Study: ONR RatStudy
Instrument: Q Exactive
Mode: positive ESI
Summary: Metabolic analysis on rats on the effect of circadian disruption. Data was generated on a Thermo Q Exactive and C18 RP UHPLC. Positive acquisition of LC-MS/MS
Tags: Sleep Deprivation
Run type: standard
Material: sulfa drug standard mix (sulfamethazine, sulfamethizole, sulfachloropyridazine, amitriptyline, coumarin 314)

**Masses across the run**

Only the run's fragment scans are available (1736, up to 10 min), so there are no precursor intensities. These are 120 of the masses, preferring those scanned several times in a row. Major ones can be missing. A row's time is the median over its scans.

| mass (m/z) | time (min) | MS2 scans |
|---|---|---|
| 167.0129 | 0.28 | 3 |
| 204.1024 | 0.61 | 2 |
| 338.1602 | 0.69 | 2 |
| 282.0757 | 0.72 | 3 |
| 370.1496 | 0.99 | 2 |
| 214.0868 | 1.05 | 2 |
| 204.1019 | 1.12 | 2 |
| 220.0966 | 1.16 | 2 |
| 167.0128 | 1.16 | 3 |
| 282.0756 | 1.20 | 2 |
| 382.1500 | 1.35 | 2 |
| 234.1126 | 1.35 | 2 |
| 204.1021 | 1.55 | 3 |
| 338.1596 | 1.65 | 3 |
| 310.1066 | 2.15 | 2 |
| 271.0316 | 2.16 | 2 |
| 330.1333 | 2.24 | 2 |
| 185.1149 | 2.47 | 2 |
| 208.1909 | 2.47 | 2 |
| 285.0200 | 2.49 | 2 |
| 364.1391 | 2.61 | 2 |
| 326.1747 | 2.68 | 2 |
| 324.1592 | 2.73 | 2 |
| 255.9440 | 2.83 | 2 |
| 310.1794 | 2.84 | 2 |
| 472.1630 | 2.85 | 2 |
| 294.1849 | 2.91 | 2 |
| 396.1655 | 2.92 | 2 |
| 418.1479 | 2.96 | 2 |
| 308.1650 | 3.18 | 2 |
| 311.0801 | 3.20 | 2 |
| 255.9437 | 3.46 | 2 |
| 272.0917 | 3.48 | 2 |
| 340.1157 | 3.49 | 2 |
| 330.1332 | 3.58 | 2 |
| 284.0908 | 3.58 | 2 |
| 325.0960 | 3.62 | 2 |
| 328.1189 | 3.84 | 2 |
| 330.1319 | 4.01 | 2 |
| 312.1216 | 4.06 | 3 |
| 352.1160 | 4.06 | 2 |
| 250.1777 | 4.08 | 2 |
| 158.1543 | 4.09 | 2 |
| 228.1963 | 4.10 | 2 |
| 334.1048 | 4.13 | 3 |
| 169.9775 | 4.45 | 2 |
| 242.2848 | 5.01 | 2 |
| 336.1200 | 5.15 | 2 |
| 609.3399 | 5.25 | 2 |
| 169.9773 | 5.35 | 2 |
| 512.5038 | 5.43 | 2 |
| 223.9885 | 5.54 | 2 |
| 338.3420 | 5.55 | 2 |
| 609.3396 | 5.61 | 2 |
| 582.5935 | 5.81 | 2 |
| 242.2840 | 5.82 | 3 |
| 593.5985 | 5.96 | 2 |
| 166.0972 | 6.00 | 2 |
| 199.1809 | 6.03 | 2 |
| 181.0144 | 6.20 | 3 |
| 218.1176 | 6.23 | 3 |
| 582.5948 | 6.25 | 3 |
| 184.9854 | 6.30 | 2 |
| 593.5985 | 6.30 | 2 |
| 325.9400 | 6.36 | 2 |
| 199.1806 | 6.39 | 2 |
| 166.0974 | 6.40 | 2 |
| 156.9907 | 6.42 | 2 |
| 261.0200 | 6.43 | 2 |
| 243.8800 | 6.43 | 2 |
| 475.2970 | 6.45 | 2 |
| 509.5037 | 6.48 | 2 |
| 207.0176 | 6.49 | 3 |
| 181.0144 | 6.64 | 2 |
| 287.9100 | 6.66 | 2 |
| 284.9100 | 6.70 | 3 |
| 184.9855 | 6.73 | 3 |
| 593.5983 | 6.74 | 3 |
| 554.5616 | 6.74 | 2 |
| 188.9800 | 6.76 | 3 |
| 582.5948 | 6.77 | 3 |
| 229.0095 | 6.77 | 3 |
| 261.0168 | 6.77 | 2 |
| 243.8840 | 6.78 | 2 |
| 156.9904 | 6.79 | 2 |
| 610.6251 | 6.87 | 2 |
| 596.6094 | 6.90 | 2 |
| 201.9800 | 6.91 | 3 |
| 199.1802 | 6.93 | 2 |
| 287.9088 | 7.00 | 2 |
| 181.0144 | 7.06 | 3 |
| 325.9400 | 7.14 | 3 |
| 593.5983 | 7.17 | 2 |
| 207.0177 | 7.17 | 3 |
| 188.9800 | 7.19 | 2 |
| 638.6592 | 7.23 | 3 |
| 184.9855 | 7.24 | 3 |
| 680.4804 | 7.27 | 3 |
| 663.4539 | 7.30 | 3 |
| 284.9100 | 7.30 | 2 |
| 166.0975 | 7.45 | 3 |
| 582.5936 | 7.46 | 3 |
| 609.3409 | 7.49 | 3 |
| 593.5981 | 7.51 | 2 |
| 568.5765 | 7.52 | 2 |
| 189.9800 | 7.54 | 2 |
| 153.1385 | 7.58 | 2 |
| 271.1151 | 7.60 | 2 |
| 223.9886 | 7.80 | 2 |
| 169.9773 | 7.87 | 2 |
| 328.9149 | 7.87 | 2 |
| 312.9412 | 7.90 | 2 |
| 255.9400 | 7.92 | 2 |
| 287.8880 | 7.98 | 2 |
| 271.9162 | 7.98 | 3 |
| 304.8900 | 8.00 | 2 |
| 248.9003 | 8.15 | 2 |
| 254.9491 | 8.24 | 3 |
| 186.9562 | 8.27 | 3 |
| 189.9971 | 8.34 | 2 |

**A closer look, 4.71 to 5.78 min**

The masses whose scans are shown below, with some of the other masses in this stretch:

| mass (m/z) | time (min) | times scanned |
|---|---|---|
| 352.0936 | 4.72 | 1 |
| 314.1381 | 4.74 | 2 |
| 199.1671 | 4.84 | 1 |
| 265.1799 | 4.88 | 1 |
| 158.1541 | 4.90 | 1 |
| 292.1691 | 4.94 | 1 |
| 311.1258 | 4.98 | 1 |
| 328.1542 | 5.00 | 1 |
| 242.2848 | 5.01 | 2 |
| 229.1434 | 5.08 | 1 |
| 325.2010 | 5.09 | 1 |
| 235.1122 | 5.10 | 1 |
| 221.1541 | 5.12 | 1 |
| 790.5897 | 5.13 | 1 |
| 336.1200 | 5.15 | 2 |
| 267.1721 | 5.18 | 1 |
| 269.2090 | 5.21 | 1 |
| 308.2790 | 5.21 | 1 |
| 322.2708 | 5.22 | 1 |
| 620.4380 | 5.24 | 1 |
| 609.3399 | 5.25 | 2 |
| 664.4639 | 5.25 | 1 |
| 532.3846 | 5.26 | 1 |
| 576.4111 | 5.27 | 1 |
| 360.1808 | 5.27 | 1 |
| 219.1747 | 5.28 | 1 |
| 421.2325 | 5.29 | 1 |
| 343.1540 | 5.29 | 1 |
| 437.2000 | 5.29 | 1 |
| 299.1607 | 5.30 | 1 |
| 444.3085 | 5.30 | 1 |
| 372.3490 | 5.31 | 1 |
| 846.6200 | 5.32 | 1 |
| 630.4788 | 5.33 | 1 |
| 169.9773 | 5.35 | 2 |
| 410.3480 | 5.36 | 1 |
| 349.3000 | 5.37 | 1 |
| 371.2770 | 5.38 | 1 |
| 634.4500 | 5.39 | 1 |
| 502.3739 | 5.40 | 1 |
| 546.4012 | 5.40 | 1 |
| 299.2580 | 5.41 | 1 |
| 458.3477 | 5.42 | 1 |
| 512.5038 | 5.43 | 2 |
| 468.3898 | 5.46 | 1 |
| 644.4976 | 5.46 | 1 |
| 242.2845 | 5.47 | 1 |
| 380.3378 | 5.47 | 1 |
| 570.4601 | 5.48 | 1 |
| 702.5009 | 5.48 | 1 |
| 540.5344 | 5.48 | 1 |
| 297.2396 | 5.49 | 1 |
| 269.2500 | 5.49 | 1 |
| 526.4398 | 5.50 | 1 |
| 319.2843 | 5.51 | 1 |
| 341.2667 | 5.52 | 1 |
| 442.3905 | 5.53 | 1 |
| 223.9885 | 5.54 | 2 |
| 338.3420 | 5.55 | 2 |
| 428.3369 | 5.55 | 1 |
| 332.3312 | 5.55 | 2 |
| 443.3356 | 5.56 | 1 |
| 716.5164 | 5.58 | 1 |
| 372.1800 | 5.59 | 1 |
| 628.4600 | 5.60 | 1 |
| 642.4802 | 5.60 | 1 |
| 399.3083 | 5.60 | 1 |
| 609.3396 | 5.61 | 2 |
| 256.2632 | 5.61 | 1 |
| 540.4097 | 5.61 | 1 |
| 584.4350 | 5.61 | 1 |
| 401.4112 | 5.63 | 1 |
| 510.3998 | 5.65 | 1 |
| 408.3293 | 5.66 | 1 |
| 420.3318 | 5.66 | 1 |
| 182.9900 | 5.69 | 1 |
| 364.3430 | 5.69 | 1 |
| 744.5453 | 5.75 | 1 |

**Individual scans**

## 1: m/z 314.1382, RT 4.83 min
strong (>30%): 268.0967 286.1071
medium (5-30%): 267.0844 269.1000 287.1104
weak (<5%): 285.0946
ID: Best structure, with high confidence: Coumarin 314, CCOC(=O)c1cc2cc3c4c(c2oc1=O)CCCN4CCC3 (C18H19NO4, [M+H]+). Estimated probability 0.94. Class: Coumarins and derivatives.
Possible structures for C18H19NO4 [M+H]+ (probability):
- Coumarin 314, CCOC(=O)c1cc2cc3c4c(c2oc1=O)CCCN4CCC3 94%
- not listed 6%
Assigned peaks:
- 268.0967 = C16H14NO3+
- 286.1071 = C16H16NO4+

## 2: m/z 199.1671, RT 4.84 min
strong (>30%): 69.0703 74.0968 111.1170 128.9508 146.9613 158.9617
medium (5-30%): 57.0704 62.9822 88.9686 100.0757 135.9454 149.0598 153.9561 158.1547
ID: Fragments with one fitting formula: 158.1547 C9H20NO+.

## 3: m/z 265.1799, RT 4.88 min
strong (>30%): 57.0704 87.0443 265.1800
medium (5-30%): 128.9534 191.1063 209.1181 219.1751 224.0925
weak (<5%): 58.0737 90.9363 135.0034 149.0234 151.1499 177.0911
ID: Ion C16H25O3+, likely [M+H]+ of C16H24O3; structure open. Estimated probability 0.95.
Assigned peaks:
- 57.0704 = C4H9+
- 87.0443 = C4H7O2+
- 177.0911 = C11H13O2+
- 191.1063 = C12H15O2+
- 209.1181 = C12H17O3+
- 219.1751 = C15H23O+
- 265.1800 = C16H25O3+ (precursor)

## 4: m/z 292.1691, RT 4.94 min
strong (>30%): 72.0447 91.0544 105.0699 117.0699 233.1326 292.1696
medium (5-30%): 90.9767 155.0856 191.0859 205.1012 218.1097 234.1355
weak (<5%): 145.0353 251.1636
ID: Ion C20H22NO+, likely [M+H]+ of C20H21NO; structure open. Estimated probability 0.98. Class: Dibenzocycloheptenes.
Assigned peaks:
- 72.0447 = C3H6NO+
- 91.0544 = C7H7+
- 105.0699 = C8H9+
- 117.0699 = C9H9+
- 155.0856 = C12H11+
- 191.0859 = C15H11+
- 205.1012 = C16H13+
- 233.1326 = C18H17+
- 292.1696 = C20H22NO+ (precursor)

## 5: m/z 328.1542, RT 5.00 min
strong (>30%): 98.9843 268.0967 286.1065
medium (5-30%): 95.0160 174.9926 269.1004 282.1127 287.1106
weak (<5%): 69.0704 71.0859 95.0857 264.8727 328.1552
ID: Ion C19H22NO4+, likely [M+H]+ of C19H21NO4; structure open. Estimated probability 0.96.
Possible structures for C19H21NO4 [M+H]+ (probability):
- CC(C)OC(=O)c1cc2cc3c4c(c2oc1=O)CCCN4CCC3 46%
- CCCOC(=O)c1cc2cc3c4c(c2oc1=O)CCCN4CCC3 (in silico) 3%
- not listed 51%
Assigned peaks:
- 268.0967 = C16H14NO3+
- 282.1127 = C17H16NO3+
- 286.1065 = C16H16NO4+
- 328.1552 = C19H22NO4+ (precursor)

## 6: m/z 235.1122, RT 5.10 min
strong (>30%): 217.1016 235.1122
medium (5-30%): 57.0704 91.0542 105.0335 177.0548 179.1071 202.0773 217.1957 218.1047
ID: Ion C17H15O+, likely [M+H]+ of C17H14O; structure open. Estimated probability 0.91.
Possible structures for C17H14O [M+H]+ (probability):
- CC(=O)C1c2ccccc2C=Cc2ccccc21 43%
- CC12CC(=O)C(c3ccccc31)c1ccccc12 8%
- CC(=O)C12CC(c3ccccc31)c1ccccc12 5%
- CC(=O)c1ccccc1C1C=Cc2ccccc21 (in silico) 3%
- not listed 41%
Assigned peaks:
- 91.0542 = C7H7+
- 105.0335 = C7H5O+
- 217.1016 = C17H13+
- 235.1122 = C17H15O+ (precursor)

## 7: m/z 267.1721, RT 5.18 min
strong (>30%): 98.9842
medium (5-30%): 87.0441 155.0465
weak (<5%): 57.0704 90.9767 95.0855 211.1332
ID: Best structure, with high confidence: Tributyl phosphate, CCCCOP(=O)(OCCCC)OCCCC (C12H27O4P, [M+H]+). Estimated probability 0.92. Class: Organic phosphoric acids and derivatives.
Possible structures for C12H27O4P [M+H]+ (probability):
- Tributyl phosphate, CCCCOP(=O)(OCCCC)OCCCC 92%
- not listed 8%
Assigned peaks:
- 98.9842 = H4O4P+
- 155.0465 = C4H12O4P+

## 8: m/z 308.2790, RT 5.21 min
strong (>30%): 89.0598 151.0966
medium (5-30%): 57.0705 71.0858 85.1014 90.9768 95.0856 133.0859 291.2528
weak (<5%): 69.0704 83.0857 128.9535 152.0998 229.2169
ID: Ion C16H38NO4+, likely [M+NH4]+ of C16H34O4; structure open. Estimated probability 0.98. Class: Organooxygen compounds.
Possible structures for C16H34O4 [M+NH4]+ (probability):
- 2-[2-(2-decoxyethoxy)ethoxy]ethanol, CCCCCCCCCCOCCOCCOCCO 49%
- 2-[2-[2-(8-methylnonoxy)ethoxy]ethoxy]ethanol, CC(C)CCCCCCCOCCOCCOCCO 14%
- 2-[2-[2-(3-methylnonoxy)ethoxy]ethoxy]ethanol, CCCCCCC(C)CCOCCOCCOCCO 6%
- 2-[2-[2-(7-methylnonoxy)ethoxy]ethoxy]ethanol, CCC(C)CCCCCCOCCOCCOCCO 4%
- not listed 27%
Assigned peaks:
- 57.0705 = C4H9+
- 71.0858 = C5H11+
- 85.1014 = C6H13+
- 95.0856 = C7H11+
- 151.0966 = C6H15O4+
- 291.2528 = C16H35O4+

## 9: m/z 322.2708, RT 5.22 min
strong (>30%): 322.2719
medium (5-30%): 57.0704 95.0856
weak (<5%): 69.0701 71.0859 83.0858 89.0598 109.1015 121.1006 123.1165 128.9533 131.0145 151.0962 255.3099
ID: The ion is C18H37NNaO2+. Another ion of the same compound would help confirm this. Estimated probability 0.90.
Assigned peaks:
- 57.0704 = C4H9+
- 69.0701 = C5H9+
- 71.0859 = C5H11+
- 83.0858 = C6H11+
- 95.0856 = C7H11+
- 109.1015 = C8H13+
- 121.1006 = C9H13+
- 123.1165 = C9H15+
- 322.2719 = C18H37NNaO2+ (precursor)

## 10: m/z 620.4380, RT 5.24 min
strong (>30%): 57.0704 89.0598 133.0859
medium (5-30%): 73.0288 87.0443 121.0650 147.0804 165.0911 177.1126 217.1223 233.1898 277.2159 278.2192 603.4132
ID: Level 3: related to the [M+NH4]+ ion of Nonoxynol-9, CCCCCCCCCc1ccc(OCCOCCOCCOCCOCCOCCOCCOCCOCCO)cc1, with -CH2 (-14.0157 Da). Ion C32H62NO10+, neutral C32H58O10. Probably one CH2 fewer (demethylated form or lower homolog); the site is not known. The formula is firmer than the structure.
Assigned peaks:
- 57.0704 = C4H9+
- 73.0288 = C3H5O2+
- 87.0443 = C4H7O2+
- 89.0598 = C4H9O2+
- 121.0650 = C8H9O+
- 133.0859 = C6H13O3+
- 147.0804 = C10H11O+
- 165.0911 = C10H13O2+
- 177.1126 = C8H17O4+
- 233.1898 = C16H25O+
- 277.2159 = C18H29O2+
- 603.4132 = C32H59O10+

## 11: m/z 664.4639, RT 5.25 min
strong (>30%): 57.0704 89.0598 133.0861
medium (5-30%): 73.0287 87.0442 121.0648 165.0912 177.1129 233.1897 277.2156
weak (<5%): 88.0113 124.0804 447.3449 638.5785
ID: Ion C34H66NO11+, likely [M+NH4]+ of C34H62O11; structure open. Estimated probability 0.96.
Possible structures for C34H62O11 [M+NH4]+ (probability):
- Oxtoxynol-10, CC(C)(C)CC(C)(C)c1ccc(OCCOCCOCCOCCOCCOCCOCCOCCOCCOCCO)cc1 48%
- CCCCCCCCc1ccc(OCCOCCOCCOCCOCCOCCOCCOCCOCCOCCO)cc1 10%
- not listed 42%
Assigned peaks:
- 57.0704 = C4H9+
- 73.0287 = C3H5O2+
- 87.0442 = C4H7O2+
- 89.0598 = C4H9O2+
- 121.0648 = C8H9O+
- 133.0861 = C6H13O3+
- 165.0912 = C10H13O2+
- 177.1129 = C8H17O4+
- 233.1897 = C16H25O+
- 277.2156 = C18H29O2+

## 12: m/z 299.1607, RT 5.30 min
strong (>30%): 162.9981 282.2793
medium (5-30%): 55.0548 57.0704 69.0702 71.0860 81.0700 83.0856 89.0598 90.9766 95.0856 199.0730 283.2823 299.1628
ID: Ion formula probably C12H28O6P+. Possibly formed in the source.

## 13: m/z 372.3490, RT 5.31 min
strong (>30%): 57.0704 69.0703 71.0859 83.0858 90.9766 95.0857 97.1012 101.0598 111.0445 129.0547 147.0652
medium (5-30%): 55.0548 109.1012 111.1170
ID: The ion is C22H46NO3+. Estimated probability 0.91.
Assigned peaks:
- 55.0548 = C4H7+
- 57.0704 = C4H9+
- 69.0703 = C5H9+
- 71.0859 = C5H11+
- 83.0858 = C6H11+
- 95.0857 = C7H11+
- 97.1012 = C7H13+
- 101.0598 = C5H9O2+
- 109.1012 = C8H13+
- 111.0445 = C6H7O2+
- 111.1170 = C8H15+
- 129.0547 = C6H9O3+

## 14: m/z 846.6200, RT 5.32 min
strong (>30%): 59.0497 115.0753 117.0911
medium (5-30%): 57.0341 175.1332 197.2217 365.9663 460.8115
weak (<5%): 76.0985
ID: Ion formula probably C42H88NO15+. Estimated probability 0.61. Class: Organooxygen compounds.
Possible structures for C42H84O15 [M+NH4]+ (probability):
- CC(O)COC(C)COC(C)COC(C)COC(C)COC(C)COC(C)COC(C)COC(C)COC(C)COC(C)COC(C)COC(C)COCC1CO1 (in silico) 7%
- CC(CO)OCC(C)OCC(C)OCC(C)OCC(C)OCC(C)OCC(C)OCC(C)OCC(C)OCC(C)OCC(C)OCC(C)OCC(C)OCC1CO1 (in silico) 3%
- not listed 90%
Assigned peaks:
- 57.0341 = C3H5O+
- 59.0497 = C3H7O+
- 115.0753 = C6H11O2+
- 117.0911 = C6H13O2+
- 175.1332 = C9H19O3+

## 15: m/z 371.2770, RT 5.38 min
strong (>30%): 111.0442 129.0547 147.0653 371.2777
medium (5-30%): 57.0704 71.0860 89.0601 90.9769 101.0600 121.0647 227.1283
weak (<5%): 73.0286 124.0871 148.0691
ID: Ion C19H40NaO5+, likely [M+Na]+ of C19H40O5; structure open. Estimated probability 0.90. Class: Organooxygen compounds. Another ion of the same compound would help confirm this.
Assigned peaks:
- 57.0704 = C4H9+
- 71.0860 = C5H11+
- 73.0286 = C3H5O2+
- 101.0600 = C5H9O2+
- 111.0442 = C6H7O2+
- 121.0647 = C8H9O+
- 129.0547 = C6H9O3+
- 147.0653 = C6H11O4+
- 371.2777 = C19H40NaO5+ (precursor)

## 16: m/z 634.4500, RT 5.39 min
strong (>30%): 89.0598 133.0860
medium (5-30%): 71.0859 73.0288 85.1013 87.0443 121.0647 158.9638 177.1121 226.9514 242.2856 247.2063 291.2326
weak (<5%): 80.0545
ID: Level 3: C33H60O10 | [M+NH4]+ | Nonoxynol-9 or isomer | CCCCCCCCCc1ccc(OCCOCCOCCOCCOCCOCCOCCOCCOCCO)cc1.
Assigned peaks:
- 71.0859 = C5H11+
- 85.1013 = C6H13+
- 87.0443 = C4H7O2+
- 89.0598 = C4H9O2+
- 121.0647 = C8H9O+
- 133.0860 = C6H13O3+
- 177.1121 = C8H17O4+
- 247.2063 = C17H27O+
- 291.2326 = C19H31O2+

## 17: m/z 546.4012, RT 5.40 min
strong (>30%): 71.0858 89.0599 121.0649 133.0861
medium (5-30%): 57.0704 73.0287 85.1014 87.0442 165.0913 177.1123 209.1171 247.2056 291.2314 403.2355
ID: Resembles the [M+NH4]+ spectrum of Nonoxynol-9 (CCCCCCCCCc1ccc(OCCOCCOCCOCCOCCOCCOCCOCCOCCO)cc1, m/z 634.4525); the precursor differs by -C4H8O2. Likely C29H52O8, observed as [M+NH4]+. Treat the relationship as a lead only.
Assigned peaks:
- 57.0704 = C4H9+
- 71.0858 = C5H11+
- 85.1014 = C6H13+
- 87.0442 = C4H7O2+
- 121.0649 = C8H9O+
- 165.0913 = C10H13O2+
- 209.1171 = C12H17O3+
- 247.2056 = C17H27O+
- 291.2314 = C19H31O2+

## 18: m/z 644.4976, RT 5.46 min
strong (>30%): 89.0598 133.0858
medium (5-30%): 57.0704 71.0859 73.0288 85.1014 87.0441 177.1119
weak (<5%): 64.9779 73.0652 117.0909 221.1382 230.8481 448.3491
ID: Tentatively CCCCCCCCCCCCOCCOCCOCCOCCOCCOCCOCCOCCOCCOCCO or a related isomer (C32H66O11, [M+NH4]+). Estimated probability 0.52. Class: Organooxygen compounds.
Assigned peaks:
- 57.0704 = C4H9+
- 71.0859 = C5H11+
- 73.0288 = C3H5O2+
- 85.1014 = C6H13+
- 87.0441 = C4H7O2+
- 89.0598 = C4H9O2+
- 117.0909 = C6H13O2+
- 133.0858 = C6H13O3+
- 177.1119 = C8H17O4+

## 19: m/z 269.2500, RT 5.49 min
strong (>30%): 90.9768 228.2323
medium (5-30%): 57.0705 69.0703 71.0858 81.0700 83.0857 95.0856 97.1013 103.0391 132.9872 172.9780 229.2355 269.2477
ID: Ion formula probably C17H33O2+. Some main peaks are unassigned, so the spectrum may be mixed.

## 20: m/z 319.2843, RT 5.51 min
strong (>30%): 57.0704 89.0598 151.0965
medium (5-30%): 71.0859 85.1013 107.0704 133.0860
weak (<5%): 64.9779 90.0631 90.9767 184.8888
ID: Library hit: Triethylene Glycol Monododecyl Ether; C18H38O4; [M+H]+; CCCCCCCCCCCCOCCOCCOCCO. Branching and double-bond position are not determined by this spectrum.
Assigned peaks:
- 57.0704 = C4H9+
- 71.0859 = C5H11+
- 85.1013 = C6H13+
- 107.0704 = C4H11O3+
- 151.0965 = C6H15O4+

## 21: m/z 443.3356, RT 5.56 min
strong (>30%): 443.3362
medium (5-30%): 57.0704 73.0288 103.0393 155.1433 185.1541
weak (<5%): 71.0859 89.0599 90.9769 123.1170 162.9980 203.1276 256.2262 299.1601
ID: Ion C23H48NaO6+, likely [M+Na]+ of C23H48O6; structure open. Estimated probability 0.90. Class: Organooxygen compounds. Another ion of the same compound would help confirm this.
Assigned peaks:
- 57.0704 = C4H9+
- 71.0859 = C5H11+
- 73.0288 = C3H5O2+
- 103.0393 = C4H7O3+
- 123.1170 = C9H15+
- 155.1433 = C10H19O+
- 185.1541 = C11H21O2+
- 203.1276 = C10H19O4+
- 443.3362 = C23H48NaO6+ (precursor)

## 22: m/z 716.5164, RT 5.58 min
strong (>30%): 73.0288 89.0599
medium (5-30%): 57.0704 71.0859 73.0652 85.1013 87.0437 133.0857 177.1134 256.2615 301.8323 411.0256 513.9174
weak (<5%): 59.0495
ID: Ion C35H74NO13+, likely [M+NH4]+ of C35H70O13; structure open. Estimated probability 0.97.
Possible structures for C35H70O13 [M+NH4]+ (probability):
- CCCCCCCCOCCOCCOCCOCCOCCOCCOCCOCCOCCOCCOCCC(=O)OC(C)(C)C 8%
- CCCCCCCCCCCCOCCOCCOCCOCCOCCOCCOCCOCCOCCOCCOCCC(=O)O 3%
- not listed 89%
Assigned peaks:
- 57.0704 = C4H9+
- 59.0495 = C3H7O+
- 71.0859 = C5H11+
- 73.0288 = C3H5O2+
- 73.0652 = C4H9O+
- 85.1013 = C6H13+
- 87.0437 = C4H7O2+
- 89.0599 = C4H9O2+
- 133.0857 = C6H13O3+

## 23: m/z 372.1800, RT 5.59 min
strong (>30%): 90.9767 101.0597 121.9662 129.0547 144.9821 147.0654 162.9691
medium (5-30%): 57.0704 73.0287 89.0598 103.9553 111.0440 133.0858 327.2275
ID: Fragments with one fitting formula: 89.0598 C4H9O2+, 73.0287 C3H5O2+, 57.0704 C4H9+.

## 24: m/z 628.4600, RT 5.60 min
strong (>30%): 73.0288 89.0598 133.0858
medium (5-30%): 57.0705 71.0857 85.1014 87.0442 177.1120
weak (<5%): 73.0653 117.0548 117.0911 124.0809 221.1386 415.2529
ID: Ion C31H66NO11+, likely [M+NH4]+ of C31H62O11; structure open. Estimated probability 0.97.
Assigned peaks:
- 57.0705 = C4H9+
- 71.0857 = C5H11+
- 73.0288 = C3H5O2+
- 73.0653 = C4H9O+
- 85.1014 = C6H13+
- 87.0442 = C4H7O2+
- 89.0598 = C4H9O2+
- 133.0858 = C6H13O3+
- 177.1120 = C8H17O4+

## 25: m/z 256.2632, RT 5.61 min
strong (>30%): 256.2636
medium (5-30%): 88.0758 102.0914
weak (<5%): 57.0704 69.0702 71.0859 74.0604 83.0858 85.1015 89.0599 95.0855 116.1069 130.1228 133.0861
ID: Palmitamide, C16H33NO, [M+H]+, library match (level 2). SMILES CCCCCCCCCCCCCCCC(N)=O Lipid shorthand: FA 16:0 amide. Chain isomers are possible.
Assigned peaks:
- 57.0704 = C4H9+
- 69.0702 = C5H9+
- 71.0859 = C5H11+
- 74.0604 = C3H8NO+
- 83.0858 = C6H11+
- 85.1015 = C6H13+
- 88.0758 = C4H10NO+
- 95.0855 = C7H11+
- 102.0914 = C5H12NO+
- 116.1069 = C6H14NO+
- 130.1228 = C7H16NO+
- 256.2636 = C16H34NO+ (precursor)

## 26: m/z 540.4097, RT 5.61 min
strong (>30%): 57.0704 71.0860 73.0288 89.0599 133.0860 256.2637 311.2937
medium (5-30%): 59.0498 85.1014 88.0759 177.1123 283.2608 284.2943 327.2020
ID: The ion is C27H58NO9+. Estimated probability 0.99.
Assigned peaks:
- 57.0704 = C4H9+
- 59.0498 = C3H7O+
- 71.0860 = C5H11+
- 73.0288 = C3H5O2+
- 85.1014 = C6H13+
- 89.0599 = C4H9O2+
- 133.0860 = C6H13O3+
- 177.1123 = C8H17O4+
- 256.2637 = C16H34NO+
- 284.2943 = C18H38NO+
- 327.2020 = C14H31O8+

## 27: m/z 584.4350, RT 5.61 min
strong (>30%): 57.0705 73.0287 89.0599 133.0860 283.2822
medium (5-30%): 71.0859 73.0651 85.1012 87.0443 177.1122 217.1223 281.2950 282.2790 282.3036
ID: Ion C29H62NO10+, likely [M+NH4]+ of C29H58O10; structure open. Estimated probability 0.95.
Possible structures for C29H58O10 [M+NH4]+ (probability):
- CCCCCCCCCCCC1OCC(COCCOCCOCCOCCOCCOCCOCCO)O1 7%
- CCCCCCCCCCCCOCCOCCOCCOCCOCCOCCOCCOCCOC=O (in silico) 6%
- CCCCCCCCCCOCCOCCOCCOCCOCCOCCOCCOCCC(=O)OCC 4%
- not listed 83%
Assigned peaks:
- 57.0705 = C4H9+
- 71.0859 = C5H11+
- 73.0287 = C3H5O2+
- 73.0651 = C4H9O+
- 85.1012 = C6H13+
- 87.0443 = C4H7O2+
- 89.0599 = C4H9O2+
- 133.0860 = C6H13O3+
- 177.1122 = C8H17O4+
- 217.1223 = C14H17O2+
- 282.2790 = C18H36NO+

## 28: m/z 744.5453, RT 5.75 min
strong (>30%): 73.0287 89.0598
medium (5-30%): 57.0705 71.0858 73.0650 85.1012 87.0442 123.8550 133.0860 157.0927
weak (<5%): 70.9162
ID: Fragments with one fitting formula: 89.0598 C4H9O2+, 87.0442 C4H7O2+, 85.1012 C6H13+, 73.0287 C3H5O2+, 71.0858 C5H11+, 57.0705 C4H9+. Formula candidates: C37H78NO13+ 0.09.

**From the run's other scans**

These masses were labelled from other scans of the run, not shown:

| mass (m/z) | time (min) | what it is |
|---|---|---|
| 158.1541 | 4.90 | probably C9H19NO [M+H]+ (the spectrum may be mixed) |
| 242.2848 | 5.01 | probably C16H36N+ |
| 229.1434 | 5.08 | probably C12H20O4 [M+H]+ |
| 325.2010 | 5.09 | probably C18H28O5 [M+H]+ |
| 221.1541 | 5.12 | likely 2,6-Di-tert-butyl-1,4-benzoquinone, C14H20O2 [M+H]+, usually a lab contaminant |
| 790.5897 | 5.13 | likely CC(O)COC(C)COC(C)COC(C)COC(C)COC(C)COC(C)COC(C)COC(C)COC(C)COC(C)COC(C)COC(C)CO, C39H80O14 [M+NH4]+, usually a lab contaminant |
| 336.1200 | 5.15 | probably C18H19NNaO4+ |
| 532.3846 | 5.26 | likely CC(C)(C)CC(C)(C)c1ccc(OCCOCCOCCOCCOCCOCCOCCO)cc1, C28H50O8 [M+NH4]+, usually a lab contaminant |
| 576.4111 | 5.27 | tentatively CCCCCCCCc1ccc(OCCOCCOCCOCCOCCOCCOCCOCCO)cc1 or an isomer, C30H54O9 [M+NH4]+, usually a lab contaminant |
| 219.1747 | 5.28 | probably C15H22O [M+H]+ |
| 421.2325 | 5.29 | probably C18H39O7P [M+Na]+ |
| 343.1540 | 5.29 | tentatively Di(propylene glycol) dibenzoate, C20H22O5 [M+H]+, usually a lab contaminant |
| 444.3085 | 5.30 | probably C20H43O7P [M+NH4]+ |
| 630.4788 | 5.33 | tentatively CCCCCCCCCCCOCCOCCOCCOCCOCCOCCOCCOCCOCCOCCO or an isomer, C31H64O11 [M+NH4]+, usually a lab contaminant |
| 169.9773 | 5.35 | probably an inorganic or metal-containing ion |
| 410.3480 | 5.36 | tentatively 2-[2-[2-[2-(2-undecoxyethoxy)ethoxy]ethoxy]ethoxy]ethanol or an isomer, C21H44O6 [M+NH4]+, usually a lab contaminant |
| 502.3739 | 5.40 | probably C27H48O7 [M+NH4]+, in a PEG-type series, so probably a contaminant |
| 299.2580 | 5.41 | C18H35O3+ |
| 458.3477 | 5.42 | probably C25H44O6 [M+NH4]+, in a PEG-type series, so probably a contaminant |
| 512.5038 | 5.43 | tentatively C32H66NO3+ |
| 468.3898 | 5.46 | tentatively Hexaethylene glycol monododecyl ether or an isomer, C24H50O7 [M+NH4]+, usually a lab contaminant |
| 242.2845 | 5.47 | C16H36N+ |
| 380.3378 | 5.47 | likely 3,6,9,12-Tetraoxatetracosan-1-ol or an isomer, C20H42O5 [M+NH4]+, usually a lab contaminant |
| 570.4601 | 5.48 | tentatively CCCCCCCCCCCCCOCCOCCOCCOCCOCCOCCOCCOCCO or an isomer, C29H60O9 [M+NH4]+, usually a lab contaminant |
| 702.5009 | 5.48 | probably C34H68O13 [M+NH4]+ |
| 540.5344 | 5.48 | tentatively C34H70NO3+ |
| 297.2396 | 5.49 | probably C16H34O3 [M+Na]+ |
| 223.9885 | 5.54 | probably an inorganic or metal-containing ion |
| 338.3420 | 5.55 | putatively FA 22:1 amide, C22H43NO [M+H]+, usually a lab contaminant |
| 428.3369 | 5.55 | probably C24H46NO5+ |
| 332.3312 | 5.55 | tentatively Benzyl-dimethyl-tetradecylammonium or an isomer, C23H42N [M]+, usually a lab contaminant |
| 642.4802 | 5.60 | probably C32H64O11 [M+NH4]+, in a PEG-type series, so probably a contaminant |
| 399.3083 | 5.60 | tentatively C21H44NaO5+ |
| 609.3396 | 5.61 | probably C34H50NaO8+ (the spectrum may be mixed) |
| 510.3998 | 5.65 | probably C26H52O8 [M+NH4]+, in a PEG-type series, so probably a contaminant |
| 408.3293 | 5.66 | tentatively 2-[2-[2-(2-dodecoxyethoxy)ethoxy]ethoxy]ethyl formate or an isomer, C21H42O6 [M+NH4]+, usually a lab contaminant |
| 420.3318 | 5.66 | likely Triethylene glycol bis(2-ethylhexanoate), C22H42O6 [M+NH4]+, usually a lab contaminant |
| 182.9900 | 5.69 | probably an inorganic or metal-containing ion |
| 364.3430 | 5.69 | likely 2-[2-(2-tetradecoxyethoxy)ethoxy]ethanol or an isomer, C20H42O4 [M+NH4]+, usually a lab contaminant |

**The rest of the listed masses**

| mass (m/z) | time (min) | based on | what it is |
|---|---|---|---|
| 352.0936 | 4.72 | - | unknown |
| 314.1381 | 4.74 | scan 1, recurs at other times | Coumarin 314, C18H19NO4 [M+H]+, usually a lab contaminant (perhaps background, or a peak's tail) |
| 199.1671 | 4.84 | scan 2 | unknown |
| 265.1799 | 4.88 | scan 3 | probably C16H24O3 [M+H]+ |
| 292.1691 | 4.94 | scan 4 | probably C20H21NO [M+H]+ |
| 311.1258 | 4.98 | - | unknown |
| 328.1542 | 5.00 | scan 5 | probably C19H21NO4 [M+H]+ |
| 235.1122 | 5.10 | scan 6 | probably C17H14O [M+H]+ |
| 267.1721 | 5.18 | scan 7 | Tributyl phosphate, C12H27O4P [M+H]+, usually a lab contaminant |
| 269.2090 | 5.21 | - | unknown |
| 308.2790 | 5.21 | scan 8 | probably C16H34O4 [M+NH4]+ |
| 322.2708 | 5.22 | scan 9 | probably C18H37NNaO2+ |
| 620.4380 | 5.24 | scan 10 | probably C32H58O10 [M+NH4]+, in a PEG-type series, so probably a contaminant |
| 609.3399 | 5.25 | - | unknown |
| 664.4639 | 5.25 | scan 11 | probably C34H62O11 [M+NH4]+, in a PEG-type series, so probably a contaminant |
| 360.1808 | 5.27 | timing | probably [M+NH4]+ of the molecule that gives 343.1540 (tentatively Di(propylene glycol) dibenzoate), usually a lab contaminant |
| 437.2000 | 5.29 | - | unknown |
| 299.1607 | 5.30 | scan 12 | tentatively C12H28O6P+ |
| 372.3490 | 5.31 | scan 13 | C22H46NO3+ |
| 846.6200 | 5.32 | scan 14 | tentatively C42H88NO15+ |
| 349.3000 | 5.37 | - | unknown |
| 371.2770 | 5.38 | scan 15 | probably C19H40O5 [M+Na]+ |
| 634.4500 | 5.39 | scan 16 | tentatively Nonoxynol-9 or an isomer, C33H60O10 [M+NH4]+, usually a lab contaminant |
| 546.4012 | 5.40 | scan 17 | probably C29H52O8 [M+NH4]+, in a PEG-type series, so probably a contaminant |
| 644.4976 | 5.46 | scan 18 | tentatively CCCCCCCCCCCCOCCOCCOCCOCCOCCOCCOCCOCCOCCOCCO or an isomer, C32H66O11 [M+NH4]+, usually a lab contaminant |
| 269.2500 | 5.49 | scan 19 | tentatively C17H33O2+ (the spectrum may be mixed) |
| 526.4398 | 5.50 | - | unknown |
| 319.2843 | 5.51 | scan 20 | putatively Triethylene Glycol Monododecyl Ether or an isomer, C18H38O4 [M+H]+, usually a lab contaminant |
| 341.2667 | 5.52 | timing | probably [M+Na]+ of the molecule that gives 319.2843 (putatively Triethylene Glycol Monododecyl Ether or an isomer), usually a lab contaminant |
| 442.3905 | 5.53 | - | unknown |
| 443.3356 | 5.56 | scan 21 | probably C23H48O6 [M+Na]+ |
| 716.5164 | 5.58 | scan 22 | probably C35H70O13 [M+NH4]+, in a PEG-type series, so probably a contaminant |
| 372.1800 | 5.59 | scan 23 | unknown |
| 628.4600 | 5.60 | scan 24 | probably C31H62O11 [M+NH4]+, in a PEG-type series, so probably a contaminant |
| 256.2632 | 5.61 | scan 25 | putatively Palmitamide or an isomer, C16H33NO [M+H]+, usually a lab contaminant |
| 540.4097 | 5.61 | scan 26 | C27H58NO9+, in a PEG-type series, so probably a contaminant |
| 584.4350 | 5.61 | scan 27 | probably C29H58O10 [M+NH4]+, in a PEG-type series, so probably a contaminant |
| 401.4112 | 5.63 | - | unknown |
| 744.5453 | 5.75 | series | probably a PEG-type polymer or detergent, in a series with steps of C2H4O |

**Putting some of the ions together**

- At 5.29 min, 2 masses probably come from one molecule, tentatively Di(propylene glycol) dibenzoate (C20H22O5), usually a lab contaminant: 343.1540 [M+H]+ and 360.1808 [M+NH4]+.
- At 5.51 min, 2 masses probably come from one molecule, putatively Triethylene Glycol Monododecyl Ether or an isomer (C18H38O4), usually a lab contaminant: 319.2843 [M+H]+ and 341.2667 [M+Na]+.